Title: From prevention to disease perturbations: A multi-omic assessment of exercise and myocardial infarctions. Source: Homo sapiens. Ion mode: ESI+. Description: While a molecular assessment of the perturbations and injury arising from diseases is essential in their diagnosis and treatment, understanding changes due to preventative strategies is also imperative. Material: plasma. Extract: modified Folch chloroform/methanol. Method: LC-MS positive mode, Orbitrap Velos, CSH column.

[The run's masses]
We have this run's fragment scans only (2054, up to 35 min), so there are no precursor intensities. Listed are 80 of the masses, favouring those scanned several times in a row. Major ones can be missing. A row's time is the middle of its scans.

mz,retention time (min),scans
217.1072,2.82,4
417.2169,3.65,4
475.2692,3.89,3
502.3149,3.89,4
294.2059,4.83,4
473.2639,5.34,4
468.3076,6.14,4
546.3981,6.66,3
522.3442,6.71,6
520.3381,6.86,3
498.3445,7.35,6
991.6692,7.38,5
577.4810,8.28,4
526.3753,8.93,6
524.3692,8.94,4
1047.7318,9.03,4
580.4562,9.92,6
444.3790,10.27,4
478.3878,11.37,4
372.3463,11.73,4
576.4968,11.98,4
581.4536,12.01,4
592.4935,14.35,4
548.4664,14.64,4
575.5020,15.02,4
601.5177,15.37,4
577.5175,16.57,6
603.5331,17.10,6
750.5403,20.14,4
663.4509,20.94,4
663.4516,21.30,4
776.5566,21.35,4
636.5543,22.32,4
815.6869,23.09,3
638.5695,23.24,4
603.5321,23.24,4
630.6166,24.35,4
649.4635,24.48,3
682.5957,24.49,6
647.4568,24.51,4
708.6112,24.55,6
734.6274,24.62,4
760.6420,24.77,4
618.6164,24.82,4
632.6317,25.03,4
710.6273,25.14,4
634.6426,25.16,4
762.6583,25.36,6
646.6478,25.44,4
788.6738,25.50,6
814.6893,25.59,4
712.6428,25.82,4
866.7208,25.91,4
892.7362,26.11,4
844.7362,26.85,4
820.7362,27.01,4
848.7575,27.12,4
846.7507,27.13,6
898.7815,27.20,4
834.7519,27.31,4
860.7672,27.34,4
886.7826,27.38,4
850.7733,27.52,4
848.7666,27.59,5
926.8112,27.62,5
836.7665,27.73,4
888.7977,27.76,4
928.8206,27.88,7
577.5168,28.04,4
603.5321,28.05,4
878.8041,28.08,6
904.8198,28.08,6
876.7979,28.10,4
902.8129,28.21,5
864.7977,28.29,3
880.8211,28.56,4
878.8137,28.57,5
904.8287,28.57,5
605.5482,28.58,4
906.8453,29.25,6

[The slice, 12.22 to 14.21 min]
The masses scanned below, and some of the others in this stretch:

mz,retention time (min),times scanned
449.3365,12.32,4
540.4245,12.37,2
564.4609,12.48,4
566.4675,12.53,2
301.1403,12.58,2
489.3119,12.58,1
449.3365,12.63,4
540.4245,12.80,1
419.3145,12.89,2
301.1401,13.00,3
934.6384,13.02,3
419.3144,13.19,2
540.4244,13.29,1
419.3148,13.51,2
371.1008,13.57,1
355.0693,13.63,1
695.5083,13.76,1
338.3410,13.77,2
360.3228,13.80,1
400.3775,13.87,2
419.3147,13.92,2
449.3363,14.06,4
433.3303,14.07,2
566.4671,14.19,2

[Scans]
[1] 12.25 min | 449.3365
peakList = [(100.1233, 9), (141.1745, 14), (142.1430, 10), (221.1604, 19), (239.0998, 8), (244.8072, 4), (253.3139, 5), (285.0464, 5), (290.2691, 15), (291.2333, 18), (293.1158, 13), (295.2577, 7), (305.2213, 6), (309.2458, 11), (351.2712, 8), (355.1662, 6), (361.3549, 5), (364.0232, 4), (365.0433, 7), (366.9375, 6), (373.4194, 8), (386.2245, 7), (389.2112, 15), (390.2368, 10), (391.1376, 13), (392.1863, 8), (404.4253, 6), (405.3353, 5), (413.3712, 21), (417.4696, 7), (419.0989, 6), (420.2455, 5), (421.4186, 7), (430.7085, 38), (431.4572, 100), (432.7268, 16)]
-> Ion formula probably C26H45N2O4+. A better scan would help confirm this. Some main peaks are unassigned, so the spectrum may be mixed.

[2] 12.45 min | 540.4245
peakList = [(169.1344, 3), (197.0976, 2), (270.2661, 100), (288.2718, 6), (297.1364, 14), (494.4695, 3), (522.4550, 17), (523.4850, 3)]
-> Composition C31H58NO6+; not identified further. A better scan would help confirm this. Some main peaks are unassigned, so the spectrum may be mixed.

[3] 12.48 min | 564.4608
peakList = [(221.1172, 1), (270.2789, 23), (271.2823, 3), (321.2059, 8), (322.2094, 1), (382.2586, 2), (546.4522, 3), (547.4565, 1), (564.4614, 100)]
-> Ion C34H62NO5+; neutral C34H61NO5, RDBE 5; structure open.
Peak formulas, by exact mass: 564.4614 precursor; 546.4522 C34H60NO4+; 382.2586 C21H36NO5+; 321.2059 C19H29O4+; 270.2789 C17H36NO+

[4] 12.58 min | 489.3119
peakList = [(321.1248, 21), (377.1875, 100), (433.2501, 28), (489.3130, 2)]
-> Ion C29H46O4P+, likely [M+H]+ of C29H45O4P; structure open.
Structure candidates for C29H45O4P [M+H]+, most likely first: bis(2,4-ditert-butylphenyl) methyl phosphate, COP(=O)(Oc1ccc(C(C)(C)C)cc1C(C)(C)C)Oc1ccc(C(C)(C)C)cc1C(C)(C)C (0.37); not listed (0.63)
Peak formulas, by exact mass: 489.3130 precursor; 433.2501 C25H38O4P+; 377.1875 C21H30O4P+; 321.1248 C17H22O4P+

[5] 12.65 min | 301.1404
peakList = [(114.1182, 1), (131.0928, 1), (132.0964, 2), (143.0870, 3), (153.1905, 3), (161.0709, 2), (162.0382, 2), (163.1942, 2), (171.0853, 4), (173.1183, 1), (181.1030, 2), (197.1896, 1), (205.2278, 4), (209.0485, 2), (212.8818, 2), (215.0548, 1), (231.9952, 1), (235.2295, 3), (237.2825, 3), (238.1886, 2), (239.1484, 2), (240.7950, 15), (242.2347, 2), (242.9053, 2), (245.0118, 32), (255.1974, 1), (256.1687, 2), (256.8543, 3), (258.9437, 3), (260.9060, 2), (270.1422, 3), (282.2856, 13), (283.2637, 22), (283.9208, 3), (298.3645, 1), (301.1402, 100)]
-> Ion formula probably C16H22NaO4+. A better scan would help confirm this.

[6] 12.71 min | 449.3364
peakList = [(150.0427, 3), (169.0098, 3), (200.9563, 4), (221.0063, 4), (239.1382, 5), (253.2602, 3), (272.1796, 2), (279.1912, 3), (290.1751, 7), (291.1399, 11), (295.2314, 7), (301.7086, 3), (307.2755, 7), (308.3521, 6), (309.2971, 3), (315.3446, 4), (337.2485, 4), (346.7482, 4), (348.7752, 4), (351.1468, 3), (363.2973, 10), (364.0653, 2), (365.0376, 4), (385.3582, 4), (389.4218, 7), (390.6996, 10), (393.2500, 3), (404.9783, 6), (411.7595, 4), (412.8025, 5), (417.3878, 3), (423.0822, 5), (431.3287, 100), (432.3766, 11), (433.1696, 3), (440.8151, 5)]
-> Ion formula probably C26H45N2O4+.

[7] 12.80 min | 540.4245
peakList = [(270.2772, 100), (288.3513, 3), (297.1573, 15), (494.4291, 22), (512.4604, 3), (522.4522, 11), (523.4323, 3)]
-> Ion formula probably C31H58NO6+. A better scan would help confirm this.

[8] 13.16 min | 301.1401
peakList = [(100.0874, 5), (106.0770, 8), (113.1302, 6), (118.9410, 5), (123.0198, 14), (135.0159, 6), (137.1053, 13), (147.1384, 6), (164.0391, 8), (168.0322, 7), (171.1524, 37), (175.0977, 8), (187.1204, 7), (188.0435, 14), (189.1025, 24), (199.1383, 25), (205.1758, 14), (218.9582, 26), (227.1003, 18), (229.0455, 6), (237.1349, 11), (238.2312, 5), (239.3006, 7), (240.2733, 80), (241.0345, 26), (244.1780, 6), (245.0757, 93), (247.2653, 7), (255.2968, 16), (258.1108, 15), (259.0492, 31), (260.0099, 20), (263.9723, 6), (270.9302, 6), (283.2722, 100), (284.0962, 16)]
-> Ion formula probably C16H22NaO4+. A better scan would help confirm this.

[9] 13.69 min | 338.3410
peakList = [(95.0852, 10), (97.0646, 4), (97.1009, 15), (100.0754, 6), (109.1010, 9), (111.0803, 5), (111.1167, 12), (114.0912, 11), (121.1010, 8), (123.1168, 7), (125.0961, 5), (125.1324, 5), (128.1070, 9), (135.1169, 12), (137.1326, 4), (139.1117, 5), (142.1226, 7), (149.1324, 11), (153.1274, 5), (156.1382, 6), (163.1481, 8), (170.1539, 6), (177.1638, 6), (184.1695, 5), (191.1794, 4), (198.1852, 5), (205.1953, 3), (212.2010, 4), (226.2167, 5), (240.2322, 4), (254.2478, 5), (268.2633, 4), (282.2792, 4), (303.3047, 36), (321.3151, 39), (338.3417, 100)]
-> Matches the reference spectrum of FA 22:1 amide: C22H43NO, ion [M+H]+. The chain is known only by its carbons and double bonds.
Peak formulas, by exact mass: 338.3417 precursor; 321.3151 C22H41O+; 303.3047 C22H39+; 282.2792 C18H36NO+; 268.2633 C17H34NO+; 254.2478 C16H32NO+; 240.2322 C15H30NO+; 226.2167 C14H28NO+; 212.2010 C13H26NO+; 198.1852 C12H24NO+; 184.1695 C11H22NO+; 177.1638 C13H21+; 170.1539 C10H20NO+; 163.1481 C12H19+; 156.1382 C9H18NO+; 153.1274 C10H17O+; 149.1324 C11H17+; 142.1226 C8H16NO+; 139.1117 C9H15O+; 137.1326 C10H17+; 135.1169 C10H15+; 128.1070 C7H14NO+; 125.1324 C9H17+; 123.1168 C9H15+; 121.1010 C9H13+; 114.0912 C6H12NO+; 111.1167 C8H15+; 109.1010 C8H13+; 97.1009 C7H13+

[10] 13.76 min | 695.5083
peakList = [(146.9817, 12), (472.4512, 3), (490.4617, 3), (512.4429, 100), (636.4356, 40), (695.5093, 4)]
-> Ion C37H73N2NaO6P+, likely [M+Na]+ of C37H73N2O6P; structure open. Likely class: Sphingolipids.
Peak formulas, by exact mass: 695.5093 precursor; 636.4356 C34H64NNaO6P+; 512.4429 C32H59NNaO2+; 146.9817 C2H5NaO4P+

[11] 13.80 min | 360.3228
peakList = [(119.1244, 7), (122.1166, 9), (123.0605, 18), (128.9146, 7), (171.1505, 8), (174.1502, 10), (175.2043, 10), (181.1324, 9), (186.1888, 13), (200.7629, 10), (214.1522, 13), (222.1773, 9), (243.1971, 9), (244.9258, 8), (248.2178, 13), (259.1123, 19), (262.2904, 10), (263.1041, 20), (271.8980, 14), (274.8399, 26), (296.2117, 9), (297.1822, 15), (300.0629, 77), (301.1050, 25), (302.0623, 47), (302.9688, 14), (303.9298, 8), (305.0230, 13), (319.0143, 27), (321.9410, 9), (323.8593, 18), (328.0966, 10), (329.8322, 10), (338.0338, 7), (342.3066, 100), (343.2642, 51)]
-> Comes out with scan 9, and together they fit one molecule, C22H43NO, as [M+H]+ there and [M+Na]+ here. The ion is then C22H43NNaO+.

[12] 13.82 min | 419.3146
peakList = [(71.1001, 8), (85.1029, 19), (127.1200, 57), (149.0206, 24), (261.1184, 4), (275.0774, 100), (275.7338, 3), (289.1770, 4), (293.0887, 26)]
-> Composition C26H43O4+; not identified further. A better scan would help confirm this. Some main peaks are unassigned, so the spectrum may be mixed.

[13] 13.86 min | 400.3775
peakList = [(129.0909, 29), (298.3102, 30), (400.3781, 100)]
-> Ion formula probably C24H50NO3+.
Peak formulas, by exact mass: 400.3781 precursor; 298.3102 C19H40NO+; 129.0909 C7H13O2+

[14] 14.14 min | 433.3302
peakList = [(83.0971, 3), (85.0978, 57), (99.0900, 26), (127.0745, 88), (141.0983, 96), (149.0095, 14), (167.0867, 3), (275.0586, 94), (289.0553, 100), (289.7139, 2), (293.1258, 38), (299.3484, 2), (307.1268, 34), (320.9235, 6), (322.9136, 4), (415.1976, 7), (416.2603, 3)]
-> Ion formula probably C27H45O4+. A better scan would help confirm this. Some main peaks are unassigned, so the spectrum may be mixed.

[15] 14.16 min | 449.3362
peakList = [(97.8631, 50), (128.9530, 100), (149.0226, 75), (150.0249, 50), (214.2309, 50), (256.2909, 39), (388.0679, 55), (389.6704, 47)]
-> Ion formula probably C26H45N2O4+. A better scan would help confirm this.

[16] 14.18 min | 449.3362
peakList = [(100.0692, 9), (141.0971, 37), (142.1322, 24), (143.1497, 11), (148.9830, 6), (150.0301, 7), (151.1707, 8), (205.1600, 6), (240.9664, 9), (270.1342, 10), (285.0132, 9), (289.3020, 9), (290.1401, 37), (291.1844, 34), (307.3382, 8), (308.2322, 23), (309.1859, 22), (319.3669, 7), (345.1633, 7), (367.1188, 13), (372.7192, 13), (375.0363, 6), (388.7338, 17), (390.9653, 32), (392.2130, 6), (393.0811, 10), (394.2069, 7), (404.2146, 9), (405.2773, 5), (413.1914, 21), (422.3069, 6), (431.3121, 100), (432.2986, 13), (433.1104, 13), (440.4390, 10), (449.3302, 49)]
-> Ion formula probably C26H45N2O4+. A better scan would help confirm this. Some main peaks are unassigned, so the spectrum may be mixed.

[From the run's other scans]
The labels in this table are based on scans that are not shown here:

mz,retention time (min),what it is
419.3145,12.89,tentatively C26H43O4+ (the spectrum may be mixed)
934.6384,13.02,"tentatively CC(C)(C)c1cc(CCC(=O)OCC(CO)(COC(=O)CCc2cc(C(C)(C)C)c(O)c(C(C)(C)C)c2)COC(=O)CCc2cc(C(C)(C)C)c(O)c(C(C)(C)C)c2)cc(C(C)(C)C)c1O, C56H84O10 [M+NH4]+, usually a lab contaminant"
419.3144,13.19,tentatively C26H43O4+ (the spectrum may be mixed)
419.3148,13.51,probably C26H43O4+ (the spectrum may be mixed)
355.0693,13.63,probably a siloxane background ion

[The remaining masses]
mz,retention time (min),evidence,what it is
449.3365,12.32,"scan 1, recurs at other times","tentatively C26H45N2O4+ (the spectrum may be mixed) (perhaps background, or a peak's tail)"
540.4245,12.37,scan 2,probably C31H58NO6+ (the spectrum may be mixed)
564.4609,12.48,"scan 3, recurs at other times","C34H62NO5+ (perhaps background, or a peak's tail)"
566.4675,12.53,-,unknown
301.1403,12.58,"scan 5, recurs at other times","tentatively C16H22NaO4+ (perhaps background, or a peak's tail)"
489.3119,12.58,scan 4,probably C29H45O4P [M+H]+
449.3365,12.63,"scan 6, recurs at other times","tentatively C26H45N2O4+ (perhaps background, or a peak's tail)"
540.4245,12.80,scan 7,tentatively C31H58NO6+
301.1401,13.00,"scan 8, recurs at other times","tentatively C16H22NaO4+ (perhaps background, or a peak's tail)"
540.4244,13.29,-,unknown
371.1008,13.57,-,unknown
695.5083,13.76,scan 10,probably C37H73N2O6P [M+Na]+
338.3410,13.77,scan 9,"putatively FA 22:1 amide, C22H43NO [M+H]+, usually a lab contaminant"
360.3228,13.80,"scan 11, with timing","probably [M+Na]+ of the molecule that gives 338.3410 (putatively FA 22:1 amide), usually a lab contaminant"
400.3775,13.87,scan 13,tentatively C24H50NO3+
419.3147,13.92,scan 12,probably C26H43O4+ (the spectrum may be mixed)
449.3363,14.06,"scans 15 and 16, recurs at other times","tentatively C26H45N2O4+ (perhaps background, or a peak's tail)"
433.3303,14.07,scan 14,tentatively C27H45O4+ (the spectrum may be mixed)
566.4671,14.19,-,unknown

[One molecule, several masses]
- At 13.77 min, 2 masses probably come from one molecule, putatively FA 22:1 amide (C22H43NO), usually a lab contaminant: 338.3410 [M+H]+ and 360.3228 [M+Na]+.